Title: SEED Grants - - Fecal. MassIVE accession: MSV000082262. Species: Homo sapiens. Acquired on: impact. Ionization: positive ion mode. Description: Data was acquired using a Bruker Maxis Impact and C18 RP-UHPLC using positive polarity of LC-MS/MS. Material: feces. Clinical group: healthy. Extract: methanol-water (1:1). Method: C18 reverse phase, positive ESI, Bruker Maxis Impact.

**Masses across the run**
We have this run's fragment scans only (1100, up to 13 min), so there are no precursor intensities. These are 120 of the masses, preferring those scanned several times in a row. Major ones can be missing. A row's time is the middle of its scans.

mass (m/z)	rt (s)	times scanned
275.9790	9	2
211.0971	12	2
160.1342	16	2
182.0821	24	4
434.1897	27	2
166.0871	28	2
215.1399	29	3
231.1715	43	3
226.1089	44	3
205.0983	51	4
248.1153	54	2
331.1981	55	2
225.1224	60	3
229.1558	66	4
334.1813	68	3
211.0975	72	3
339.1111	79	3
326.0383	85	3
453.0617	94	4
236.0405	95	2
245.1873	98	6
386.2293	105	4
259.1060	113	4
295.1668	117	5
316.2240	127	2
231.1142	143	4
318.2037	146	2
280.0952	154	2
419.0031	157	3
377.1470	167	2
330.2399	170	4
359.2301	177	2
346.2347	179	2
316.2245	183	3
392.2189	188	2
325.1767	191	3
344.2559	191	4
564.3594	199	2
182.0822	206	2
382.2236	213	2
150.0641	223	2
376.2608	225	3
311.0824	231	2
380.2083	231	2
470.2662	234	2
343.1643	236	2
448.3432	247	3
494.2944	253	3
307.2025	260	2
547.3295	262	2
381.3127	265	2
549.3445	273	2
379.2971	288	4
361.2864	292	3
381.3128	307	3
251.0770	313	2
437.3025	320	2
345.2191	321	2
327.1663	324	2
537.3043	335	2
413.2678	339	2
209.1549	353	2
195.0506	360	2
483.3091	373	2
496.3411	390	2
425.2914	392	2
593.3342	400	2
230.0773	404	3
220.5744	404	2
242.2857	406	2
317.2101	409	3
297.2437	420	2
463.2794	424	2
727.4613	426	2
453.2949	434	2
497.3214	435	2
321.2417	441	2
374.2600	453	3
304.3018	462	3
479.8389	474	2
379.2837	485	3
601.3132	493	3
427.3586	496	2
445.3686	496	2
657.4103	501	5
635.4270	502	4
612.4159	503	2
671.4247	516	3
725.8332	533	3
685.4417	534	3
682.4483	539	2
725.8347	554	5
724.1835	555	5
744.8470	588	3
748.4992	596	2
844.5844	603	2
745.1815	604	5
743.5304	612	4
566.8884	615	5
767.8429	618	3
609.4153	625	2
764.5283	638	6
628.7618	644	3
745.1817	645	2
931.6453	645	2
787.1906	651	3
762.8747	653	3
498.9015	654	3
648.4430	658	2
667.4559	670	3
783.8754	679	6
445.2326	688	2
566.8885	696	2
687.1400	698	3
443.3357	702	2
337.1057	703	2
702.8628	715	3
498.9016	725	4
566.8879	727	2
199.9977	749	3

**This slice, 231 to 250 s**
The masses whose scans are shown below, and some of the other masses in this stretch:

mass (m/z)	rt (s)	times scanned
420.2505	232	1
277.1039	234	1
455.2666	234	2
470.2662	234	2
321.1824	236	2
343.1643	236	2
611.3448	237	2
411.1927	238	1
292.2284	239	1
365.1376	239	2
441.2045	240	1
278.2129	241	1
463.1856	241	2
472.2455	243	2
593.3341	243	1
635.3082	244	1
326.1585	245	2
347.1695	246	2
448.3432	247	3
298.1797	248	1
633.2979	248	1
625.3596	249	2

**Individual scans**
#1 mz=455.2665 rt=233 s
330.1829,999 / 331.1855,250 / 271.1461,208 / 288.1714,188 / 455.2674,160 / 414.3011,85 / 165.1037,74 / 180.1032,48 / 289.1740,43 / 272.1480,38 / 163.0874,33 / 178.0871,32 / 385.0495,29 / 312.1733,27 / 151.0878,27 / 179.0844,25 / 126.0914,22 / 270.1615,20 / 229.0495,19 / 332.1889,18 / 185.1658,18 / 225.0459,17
The ion is C25H35N4O4+.
Assigned peaks: m/z 165.1037 C9H13N2O+ | m/z 180.1032 C10H14NO2+ | m/z 271.1461 C16H19N2O2+ (C9H16N2O2 lost) | m/z 288.1714 C16H22N3O2+ (C9H13NO2 lost) | m/z 330.1829 C18H24N3O3+ (C7H11NO lost) | m/z 455.2674 C25H35N4O4+ (precursor)

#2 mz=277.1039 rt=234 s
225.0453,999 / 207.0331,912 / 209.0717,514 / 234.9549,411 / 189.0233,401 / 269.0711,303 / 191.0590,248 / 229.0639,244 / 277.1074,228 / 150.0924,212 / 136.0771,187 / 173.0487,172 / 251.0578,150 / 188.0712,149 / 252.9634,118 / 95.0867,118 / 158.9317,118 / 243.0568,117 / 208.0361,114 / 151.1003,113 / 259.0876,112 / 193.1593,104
By mass alone: 136.0771 C8H10NO+, 95.0867 C7H11+. Commonly read as 136.0771 (tyrosine immonium), though other structures fit.

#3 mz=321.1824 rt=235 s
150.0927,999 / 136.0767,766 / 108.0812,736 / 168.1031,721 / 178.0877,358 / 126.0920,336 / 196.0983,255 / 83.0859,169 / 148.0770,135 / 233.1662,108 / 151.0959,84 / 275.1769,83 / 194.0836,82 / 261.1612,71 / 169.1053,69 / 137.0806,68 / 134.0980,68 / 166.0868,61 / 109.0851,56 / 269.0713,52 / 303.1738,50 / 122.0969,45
Likely formula C17H24N2O4 ([M+H]+, ion C17H25N2O4+). This scan alone may not settle the call.
Assigned peaks: m/z 83.0859 C6H11+ | m/z 108.0812 C7H10N+ | m/z 122.0969 C8H12N+ (C9H13NO4 lost) | m/z 126.0920 C7H12NO+ (C10H13NO3 lost) | m/z 134.0980 C9H12N+ (C8H13NO4 lost) | m/z 136.0767 C8H10NO+ (C9H15NO3 lost) | m/z 148.0770 C9H10NO+ (C8H15NO3 lost) | m/z 150.0927 C9H12NO+ (C8H13NO3 lost) | m/z 166.0868 C9H12NO2+ (C8H13NO2 lost) | m/z 168.1031 C9H14NO2+ (C8H11NO2 lost) | m/z 178.0877 C10H12NO2+ (C7H13NO2 lost) | m/z 194.0836 C10H12NO3+ (C7H13NO lost) | m/z 196.0983 C10H14NO3+ (C7H11NO lost) | m/z 233.1662 C14H21N2O+ (C3H4O3 lost) | m/z 261.1612 C15H21N2O2+ (C2H4O2 lost) | m/z 275.1769 C16H23N2O2+ (CH2O2 lost) | m/z 303.1738 C17H23N2O3+ (H2O lost)

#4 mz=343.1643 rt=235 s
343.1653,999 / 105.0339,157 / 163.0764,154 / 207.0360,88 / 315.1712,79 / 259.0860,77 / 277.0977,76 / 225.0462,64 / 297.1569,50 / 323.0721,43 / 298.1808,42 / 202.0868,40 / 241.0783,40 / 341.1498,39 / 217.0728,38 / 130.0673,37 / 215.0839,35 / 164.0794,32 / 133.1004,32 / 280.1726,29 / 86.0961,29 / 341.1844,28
Comes out with scan 3, and together they fit one molecule, C17H24N2O4, as [M+H]+ there and [M+Na]+ here. The ion is then C17H24N2NaO4+.
Assigned peaks: m/z 86.0961 C5H12N+ | m/z 105.0339 C7H5O+ | m/z 163.0764 C10H11O2+ (C7H13N2NaO2 lost) | m/z 202.0868 C12H12NO2+ (C5H12NNaO2 lost) | m/z 217.0728 C10H12NNaO3+• | m/z 297.1569 C16H22N2NaO2+ (CH2O2 lost) | m/z 315.1712 C16H24N2NaO3+ (CO lost) | m/z 343.1653 C17H24N2NaO4+ (precursor)

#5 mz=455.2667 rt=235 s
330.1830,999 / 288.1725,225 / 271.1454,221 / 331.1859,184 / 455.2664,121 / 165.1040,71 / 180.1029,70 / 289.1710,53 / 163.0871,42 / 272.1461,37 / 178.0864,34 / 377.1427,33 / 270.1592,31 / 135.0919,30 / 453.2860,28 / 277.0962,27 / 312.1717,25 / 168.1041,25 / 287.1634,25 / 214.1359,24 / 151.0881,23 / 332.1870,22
The ion is C25H35N4O4+.
Assigned peaks: m/z 163.0871 C9H11N2O+ | m/z 165.1040 C9H13N2O+ | m/z 180.1029 C10H14NO2+ | m/z 271.1454 C16H19N2O2+ (C9H16N2O2 lost) | m/z 288.1725 C16H22N3O2+ (C9H13NO2 lost) | m/z 289.1710 C20H21N2+ (C5H14N2O4 lost) | m/z 330.1830 C18H24N3O3+ (C7H11NO lost) | m/z 455.2664 C25H35N4O4+ (precursor)

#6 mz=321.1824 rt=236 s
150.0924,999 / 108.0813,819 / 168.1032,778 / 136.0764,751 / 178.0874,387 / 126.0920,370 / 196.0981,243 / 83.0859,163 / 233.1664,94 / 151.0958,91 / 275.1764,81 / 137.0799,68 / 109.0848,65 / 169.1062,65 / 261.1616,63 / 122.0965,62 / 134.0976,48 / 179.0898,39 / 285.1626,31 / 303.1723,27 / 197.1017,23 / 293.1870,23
Likely formula C17H24N2O4 ([M+H]+, ion C17H25N2O4+).
Assigned peaks: m/z 83.0859 C6H11+ | m/z 108.0813 C7H10N+ | m/z 122.0965 C8H12N+ (C9H13NO4 lost) | m/z 126.0920 C7H12NO+ (C10H13NO3 lost) | m/z 134.0976 C9H12N+ (C8H13NO4 lost) | m/z 136.0764 C8H10NO+ (C9H15NO3 lost) | m/z 150.0924 C9H12NO+ (C8H13NO3 lost) | m/z 168.1032 C9H14NO2+ (C8H11NO2 lost) | m/z 178.0874 C10H12NO2+ (C7H13NO2 lost) | m/z 196.0981 C10H14NO3+ (C7H11NO lost) | m/z 233.1664 C14H21N2O+ (C3H4O3 lost) | m/z 261.1616 C15H21N2O2+ (C2H4O2 lost) | m/z 275.1764 C16H23N2O2+ (CH2O2 lost)

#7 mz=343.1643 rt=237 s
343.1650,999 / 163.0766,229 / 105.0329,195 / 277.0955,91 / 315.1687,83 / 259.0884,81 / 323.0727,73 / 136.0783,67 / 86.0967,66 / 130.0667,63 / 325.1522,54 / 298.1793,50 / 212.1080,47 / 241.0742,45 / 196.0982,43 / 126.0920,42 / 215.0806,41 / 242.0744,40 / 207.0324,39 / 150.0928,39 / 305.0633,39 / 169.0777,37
Comes out with scan 3, and the two masses fit one molecule, C17H24N2O4, as [M+H]+ there and [M+Na]+ here. That would make the ion C17H24N2NaO4+.
Assigned peaks: m/z 86.0967 C5H12N+ | m/z 105.0329 C7H5O+ | m/z 126.0920 C7H12NO+ | m/z 130.0667 C9H8N+ | m/z 150.0928 C9H12NO+ (C8H12NNaO3 lost) | m/z 163.0766 C10H11O2+ (C7H13N2NaO2 lost) | m/z 169.0777 C11H9N2+ | m/z 196.0982 C10H14NO3+ (C7H10NNaO lost) | m/z 212.1080 C14H14NO+ | m/z 215.0806 C10H12N2NaO2+ (C7H12O2 lost) | m/z 315.1687 C16H24N2NaO3+ (CO lost) | m/z 325.1522 C17H22N2NaO3+ (H2O lost) | m/z 343.1650 C17H24N2NaO4+ (precursor)

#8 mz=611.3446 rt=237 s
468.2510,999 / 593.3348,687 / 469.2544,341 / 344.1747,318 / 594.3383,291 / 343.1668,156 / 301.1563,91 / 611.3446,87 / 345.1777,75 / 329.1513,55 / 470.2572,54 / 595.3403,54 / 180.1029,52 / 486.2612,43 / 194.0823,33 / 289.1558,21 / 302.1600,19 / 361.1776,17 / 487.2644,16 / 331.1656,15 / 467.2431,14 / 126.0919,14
Likely formula C33H46N4O7 ([M+H]+, ion C33H47N4O7+).
Assigned peaks: m/z 180.1029 C10H14NO2+ | m/z 301.1563 C17H21N2O3+ | m/z 329.1513 C18H21N2O4+ | m/z 343.1668 C19H23N2O4+ | m/z 468.2510 C26H34N3O5+ (C7H13NO2 lost) | m/z 486.2612 C26H36N3O6+ (C7H11NO lost) | m/z 593.3348 C33H45N4O6+ (H2O lost) | m/z 611.3446 C33H47N4O7+ (precursor)
Structure candidates for C33H46N4O7 [M+H]+, most likely first: CCC1C(C=C2NC(Cc3[nH]c(CC4NC(=O)C(C(C)O)=C4C)c(C)c3CCC(=O)O)=C(CCC(=O)O)C2C)NC(=O)C1C (0.06) | CC=C1C(O)NC(Cc2[nH]c(C=c3[nH]c(=C(O)C4NC(=O)C(C)C4CC)c(C)c3CCC(=O)O)c(CCC(=O)O)c2C)C1C (0.06) | other (0.88)

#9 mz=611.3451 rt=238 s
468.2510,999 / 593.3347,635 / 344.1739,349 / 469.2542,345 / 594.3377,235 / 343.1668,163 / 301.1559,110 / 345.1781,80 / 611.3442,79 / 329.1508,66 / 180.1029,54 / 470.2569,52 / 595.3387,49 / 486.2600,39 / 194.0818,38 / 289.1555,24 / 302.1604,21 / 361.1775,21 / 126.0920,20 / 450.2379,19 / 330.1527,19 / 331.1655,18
Likely formula C33H46N4O7 ([M+H]+, ion C33H47N4O7+).
Assigned peaks: m/z 180.1029 C10H14NO2+ | m/z 301.1559 C17H21N2O3+ | m/z 329.1508 C18H21N2O4+ | m/z 343.1668 C19H23N2O4+ | m/z 344.1739 C16H26NO7+ | m/z 468.2510 C26H34N3O5+ (C7H13NO2 lost) | m/z 593.3347 C33H45N4O6+ (H2O lost) | m/z 611.3442 C33H47N4O7+ (precursor)
Structure candidates for C33H46N4O7 [M+H]+, most likely first: CCC1C(C=C2NC(Cc3[nH]c(CC4NC(=O)C(C(C)O)=C4C)c(C)c3CCC(=O)O)=C(CCC(=O)O)C2C)NC(=O)C1C (0.06) | CC=C1C(O)NC(Cc2[nH]c(C=c3[nH]c(=C(O)C4NC(=O)C(C)C4CC)c(C)c3CCC(=O)O)c(CCC(=O)O)c2C)C1C (0.06) | other (0.88)

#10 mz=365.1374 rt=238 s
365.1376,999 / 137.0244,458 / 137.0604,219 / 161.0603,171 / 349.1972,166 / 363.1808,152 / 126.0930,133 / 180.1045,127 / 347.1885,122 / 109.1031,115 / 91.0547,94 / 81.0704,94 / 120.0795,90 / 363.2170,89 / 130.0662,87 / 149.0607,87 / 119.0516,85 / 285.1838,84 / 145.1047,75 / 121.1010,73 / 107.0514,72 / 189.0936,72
By mass alone: 130.0662 C9H8N+, 126.0930 C7H12NO+, 91.0547 C7H7+, 81.0704 C6H9+. Commonly read as 130.0662 (indole methylene), 91.0547 (benzyl or tropylium), though other structures fit.

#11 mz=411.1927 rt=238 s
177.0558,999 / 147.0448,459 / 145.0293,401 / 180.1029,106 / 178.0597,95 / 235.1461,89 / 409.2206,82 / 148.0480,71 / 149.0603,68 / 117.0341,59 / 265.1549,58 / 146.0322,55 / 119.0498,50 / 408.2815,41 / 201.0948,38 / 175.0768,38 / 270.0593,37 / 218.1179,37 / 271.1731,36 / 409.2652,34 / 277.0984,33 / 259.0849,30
Tentatively COc1cc(C=CC(=O)NCCCCNC(=O)C=Cc2ccc(O)cc2)ccc1O (C23H26N2O5, [M+H]+).
Assigned peaks: m/z 117.0341 C8H5O+ | m/z 119.0498 C8H7O+ | m/z 145.0293 C9H5O2+ | m/z 147.0448 C9H7O2+ | m/z 149.0603 C9H9O2+ | m/z 177.0558 C10H9O3+ | m/z 180.1029 C10H14NO2+ | m/z 235.1461 C13H19N2O2+ (C10H8O3 lost) | m/z 265.1549 C14H21N2O3+ (C9H6O2 lost)
Structure candidates for C23H26N2O5 [M+H]+, most likely first: COc1cc(C=CC(=O)NCCCCNC(=O)C=Cc2ccc(O)cc2)ccc1O (0.70) | Coumaroyl feruloylputrescine, COc1cc(C=CC(=O)N(CCCCN)C(=O)C=Cc2ccc(O)cc2)ccc1O (0.04) | other (0.26)

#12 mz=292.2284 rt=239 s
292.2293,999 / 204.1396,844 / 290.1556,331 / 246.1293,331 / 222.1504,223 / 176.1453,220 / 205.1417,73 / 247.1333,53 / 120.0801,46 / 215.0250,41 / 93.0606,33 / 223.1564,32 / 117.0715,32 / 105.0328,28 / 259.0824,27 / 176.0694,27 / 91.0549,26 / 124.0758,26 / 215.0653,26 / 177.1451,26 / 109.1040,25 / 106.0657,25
Likely formula C18H29NO2 ([M+H]+, ion C18H30NO2+).
Assigned peaks: m/z 176.1453 C12H18N+ (C6H12O2 lost) | m/z 204.1396 C13H18NO+ (C5H12O lost) | m/z 222.1504 C13H20NO2+ (C5H10 lost) | m/z 292.2293 C18H30NO2+ (precursor)

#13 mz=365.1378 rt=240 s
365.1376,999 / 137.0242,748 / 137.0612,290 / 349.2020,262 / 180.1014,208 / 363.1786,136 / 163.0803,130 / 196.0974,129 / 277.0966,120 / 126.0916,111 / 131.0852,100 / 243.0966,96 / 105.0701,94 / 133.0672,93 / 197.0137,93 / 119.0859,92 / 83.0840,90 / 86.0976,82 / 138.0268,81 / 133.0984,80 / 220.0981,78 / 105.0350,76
By mass alone: 119.0859 C9H11+, 105.0701 C8H9+, 86.0976 C5H12N+.

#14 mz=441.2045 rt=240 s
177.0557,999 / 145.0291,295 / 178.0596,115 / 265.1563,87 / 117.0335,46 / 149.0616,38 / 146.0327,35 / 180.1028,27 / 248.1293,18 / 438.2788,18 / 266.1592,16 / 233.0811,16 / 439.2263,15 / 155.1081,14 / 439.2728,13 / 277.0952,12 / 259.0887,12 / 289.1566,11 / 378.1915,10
[M+H]+ of C24H28N2O6. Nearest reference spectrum Diferuloyl putrescine, c1cc(C=CC(=O)NCCCCNC(=O)C=Cc2ccc(O)c(OC)c2)cc(OC)c1O; the fit is partial, so an isomer is as likely.
Assigned peaks: m/z 117.0335 C8H5O+ | m/z 145.0291 C9H5O2+ | m/z 149.0616 C9H9O2+ | m/z 177.0557 C10H9O3+ | m/z 248.1293 C14H18NO3+ (C10H11NO3 lost) | m/z 265.1563 C14H21N2O3+ (C10H8O3 lost)

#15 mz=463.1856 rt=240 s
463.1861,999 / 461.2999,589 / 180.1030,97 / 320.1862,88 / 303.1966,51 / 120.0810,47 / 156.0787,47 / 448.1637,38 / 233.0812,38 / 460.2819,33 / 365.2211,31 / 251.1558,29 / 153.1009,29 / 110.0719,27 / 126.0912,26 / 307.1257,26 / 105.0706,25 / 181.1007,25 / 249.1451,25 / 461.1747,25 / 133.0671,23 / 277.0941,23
Comes out with scan 14, and together they fit one molecule, C24H28N2O6, as [M+H]+ there and [M+Na]+ here. That would make the ion C24H28N2NaO6+.

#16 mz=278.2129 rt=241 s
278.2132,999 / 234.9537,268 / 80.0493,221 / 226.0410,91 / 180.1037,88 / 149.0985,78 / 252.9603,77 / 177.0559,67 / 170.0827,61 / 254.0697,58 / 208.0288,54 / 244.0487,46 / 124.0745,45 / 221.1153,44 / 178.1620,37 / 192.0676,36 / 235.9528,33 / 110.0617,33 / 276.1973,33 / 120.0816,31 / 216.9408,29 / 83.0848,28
Ion formula probably C17H28NO2+.

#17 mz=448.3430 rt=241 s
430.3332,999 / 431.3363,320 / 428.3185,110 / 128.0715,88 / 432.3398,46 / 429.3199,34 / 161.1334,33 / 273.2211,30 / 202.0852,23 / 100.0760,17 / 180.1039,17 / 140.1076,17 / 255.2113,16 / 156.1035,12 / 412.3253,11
The ion is C27H46NO4+.
Assigned peaks: m/z 128.0715 C6H10NO2+ | m/z 430.3332 C27H44NO3+ (H2O lost)

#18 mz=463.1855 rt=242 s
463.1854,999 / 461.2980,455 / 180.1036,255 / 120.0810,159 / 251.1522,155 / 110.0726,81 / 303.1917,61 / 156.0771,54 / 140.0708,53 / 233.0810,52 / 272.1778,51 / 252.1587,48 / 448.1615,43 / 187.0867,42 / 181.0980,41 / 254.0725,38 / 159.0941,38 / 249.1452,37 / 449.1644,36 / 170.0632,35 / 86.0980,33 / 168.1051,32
Elutes with scan 14, and the two masses fit one molecule, C24H28N2O6, as [M+H]+ there and [M+Na]+ here. The ion is then C24H28N2NaO6+.
Assigned peaks: m/z 86.0980 C5H12N+ | m/z 120.0810 C8H10N+ | m/z 140.0708 C7H10NO2+ | m/z 180.1036 C10H14NO2+ | m/z 181.0980 C9H13N2O2+ | m/z 187.0867 C11H11N2O+ | m/z 249.1452 C10H21N2O5+ | m/z 251.1522 C15H20N2Na+ | m/z 463.1854 C24H28N2NaO6+ (precursor)

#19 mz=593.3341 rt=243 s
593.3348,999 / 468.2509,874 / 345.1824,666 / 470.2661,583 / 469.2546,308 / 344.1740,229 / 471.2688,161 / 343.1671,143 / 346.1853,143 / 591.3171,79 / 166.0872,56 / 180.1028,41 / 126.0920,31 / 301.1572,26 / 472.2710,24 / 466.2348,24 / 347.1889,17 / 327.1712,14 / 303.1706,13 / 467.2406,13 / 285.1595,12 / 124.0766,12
Tentatively Urobilinogen, CCC1=C(C)C(Cc2[nH]c(Cc3[nH]c(CC4NC(=O)C(C)=C4CC)c(C)c3CCC(=O)O)c(CCC(=O)O)c2C)NC1=O (C33H44N4O6, [M+H]+).
Assigned peaks: m/z 166.0872 C9H12NO2+ | m/z 180.1028 C10H14NO2+ | m/z 343.1671 C19H23N2O4+ | m/z 344.1740 C19H24N2O4+• | m/z 345.1824 C19H25N2O4+ | m/z 468.2509 C26H34N3O5+ (C7H11NO lost) | m/z 470.2661 C26H36N3O5+ (C7H9NO lost) | m/z 593.3348 C33H45N4O6+ (precursor)
Structure candidates for C33H44N4O6 [M+H]+, most likely first: Urobilinogen, CCC1=C(C)C(Cc2[nH]c(Cc3[nH]c(CC4NC(=O)C(C)=C4CC)c(C)c3CCC(=O)O)c(CCC(=O)O)c2C)NC1=O (0.59) | CCC=C(C)C(Cc1[nH]c(C=C2N=C(CC3NC(=O)C(C)=C3CC)C(C)=C2CCC(=O)O)c(CCC(=O)O)c1C)NC=O (0.04) | CCC1=C(C)C(Cc2[nH]c(Cc3[nH]c(CC4NC(=O)C(CC)=C4C)c(C)c3CCC(=O)O)c(CCC(=O)O)c2C)NC1=O (0.04) | other (0.33)

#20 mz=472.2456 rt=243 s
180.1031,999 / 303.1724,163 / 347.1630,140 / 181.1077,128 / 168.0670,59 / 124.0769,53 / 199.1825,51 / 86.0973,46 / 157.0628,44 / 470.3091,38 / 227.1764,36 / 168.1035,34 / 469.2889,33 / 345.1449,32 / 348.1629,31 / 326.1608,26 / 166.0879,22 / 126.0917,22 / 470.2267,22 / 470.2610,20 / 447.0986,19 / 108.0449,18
By mass alone: 168.0670 C8H10NO3+, 124.0769 C7H10NO+.

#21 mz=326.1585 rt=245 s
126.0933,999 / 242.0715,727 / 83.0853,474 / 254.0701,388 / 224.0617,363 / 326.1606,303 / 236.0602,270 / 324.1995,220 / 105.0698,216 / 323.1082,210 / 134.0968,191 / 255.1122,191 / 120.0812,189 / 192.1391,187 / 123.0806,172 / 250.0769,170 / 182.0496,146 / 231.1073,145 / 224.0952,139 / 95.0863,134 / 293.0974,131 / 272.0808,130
By mass alone: 134.0968 C9H12N+, 120.0812 C8H10N+, 95.0863 C7H11+, 83.0853 C6H11+. Commonly read as 120.0812 (phenylalanine immonium), though other structures fit.

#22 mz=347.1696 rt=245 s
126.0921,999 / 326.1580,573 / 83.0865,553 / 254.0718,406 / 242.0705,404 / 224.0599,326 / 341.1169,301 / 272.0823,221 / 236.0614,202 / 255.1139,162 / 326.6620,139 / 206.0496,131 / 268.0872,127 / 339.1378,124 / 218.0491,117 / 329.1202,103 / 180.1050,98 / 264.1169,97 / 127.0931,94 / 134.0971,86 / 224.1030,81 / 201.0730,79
By mass alone: 134.0971 C9H12N+, 83.0865 C6H11+.

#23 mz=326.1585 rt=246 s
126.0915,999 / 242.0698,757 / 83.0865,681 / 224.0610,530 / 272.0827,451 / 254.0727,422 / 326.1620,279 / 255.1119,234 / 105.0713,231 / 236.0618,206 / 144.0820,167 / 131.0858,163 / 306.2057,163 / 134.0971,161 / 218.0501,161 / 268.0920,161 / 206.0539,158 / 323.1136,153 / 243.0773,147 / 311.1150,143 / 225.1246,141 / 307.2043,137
By mass alone: 144.0820 C10H10N+, 134.0971 C9H12N+, 131.0858 C10H11+, 105.0713 C8H9+, 83.0865 C6H11+.

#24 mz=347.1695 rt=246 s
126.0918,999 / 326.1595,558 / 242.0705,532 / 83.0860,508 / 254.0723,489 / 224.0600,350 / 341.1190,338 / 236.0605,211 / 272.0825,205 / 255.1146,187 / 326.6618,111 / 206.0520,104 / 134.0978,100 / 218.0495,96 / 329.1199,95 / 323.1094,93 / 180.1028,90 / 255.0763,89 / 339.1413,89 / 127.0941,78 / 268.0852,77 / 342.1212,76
By mass alone: 134.0978 C9H12N+, 83.0860 C6H11+.

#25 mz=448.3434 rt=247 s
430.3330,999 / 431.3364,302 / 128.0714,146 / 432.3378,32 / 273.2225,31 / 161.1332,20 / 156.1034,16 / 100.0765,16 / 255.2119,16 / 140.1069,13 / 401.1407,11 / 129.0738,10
The ion is C27H46NO4+.
Assigned peaks: m/z 128.0714 C6H10NO2+ | m/z 430.3330 C27H44NO3+ (H2O lost)

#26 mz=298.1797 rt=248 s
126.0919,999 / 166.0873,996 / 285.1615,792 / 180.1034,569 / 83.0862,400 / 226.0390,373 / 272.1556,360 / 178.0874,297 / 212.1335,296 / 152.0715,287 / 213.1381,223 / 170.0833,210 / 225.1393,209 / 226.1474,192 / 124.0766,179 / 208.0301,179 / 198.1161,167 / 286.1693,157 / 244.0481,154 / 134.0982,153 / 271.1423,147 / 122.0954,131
By mass alone: 134.0982 C9H12N+, 83.0862 C6H11+.

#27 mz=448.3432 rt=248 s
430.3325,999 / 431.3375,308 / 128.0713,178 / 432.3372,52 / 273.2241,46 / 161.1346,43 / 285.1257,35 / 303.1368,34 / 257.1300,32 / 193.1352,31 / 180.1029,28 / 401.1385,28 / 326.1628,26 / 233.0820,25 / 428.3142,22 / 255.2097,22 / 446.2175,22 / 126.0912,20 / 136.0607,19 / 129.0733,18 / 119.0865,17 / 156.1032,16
The ion is C27H46NO4+. Likely class: Steroids and steroid derivatives.
Assigned peaks: m/z 128.0713 C6H10NO2+ | m/z 273.2241 C19H29O+ (C8H17NO3 lost) | m/z 430.3325 C27H44NO3+ (H2O lost)

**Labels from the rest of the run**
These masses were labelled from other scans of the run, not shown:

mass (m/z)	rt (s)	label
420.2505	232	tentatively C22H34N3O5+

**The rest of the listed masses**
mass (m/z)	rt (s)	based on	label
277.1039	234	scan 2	no label
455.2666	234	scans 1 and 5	C25H35N4O4+
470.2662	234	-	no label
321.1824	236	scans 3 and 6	probably C17H24N2O4 [M+H]+
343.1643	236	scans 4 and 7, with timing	probably [M+Na]+ of the molecule that gives 321.1824 (C17H24N2O4)
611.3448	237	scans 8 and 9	probably C33H46N4O7 [M+H]+
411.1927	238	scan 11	tentatively COc1cc(C=CC(=O)NCCCCNC(=O)C=Cc2ccc(O)cc2)ccc1O, C23H26N2O5 [M+H]+
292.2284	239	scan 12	probably C18H29NO2 [M+H]+
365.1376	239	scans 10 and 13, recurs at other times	no label (perhaps background, or a peak's tail)
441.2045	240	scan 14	tentatively Diferuloyl putrescine or an isomer, C24H28N2O6 [M+H]+
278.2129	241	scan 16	tentatively C17H28NO2+
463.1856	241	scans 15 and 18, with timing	probably [M+Na]+ of the molecule that gives 441.2045 (tentatively Diferuloyl putrescine or an isomer)
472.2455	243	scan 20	no label
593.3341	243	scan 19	tentatively Urobilinogen, C33H44N4O6 [M+H]+
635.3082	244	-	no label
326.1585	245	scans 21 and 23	no label
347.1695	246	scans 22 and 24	no label
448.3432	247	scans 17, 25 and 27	C27H46NO4+
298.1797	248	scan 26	no label
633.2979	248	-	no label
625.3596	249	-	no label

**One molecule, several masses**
- At 236 s, 2 masses probably come from one molecule, C17H24N2O4: 321.1824 [M+H]+ and 343.1643 [M+Na]+.
- At 240 s, 2 masses probably come from one molecule, tentatively Diferuloyl putrescine or an isomer (C24H28N2O6): 441.2045 [M+H]+ and 463.1856 [M+Na]+.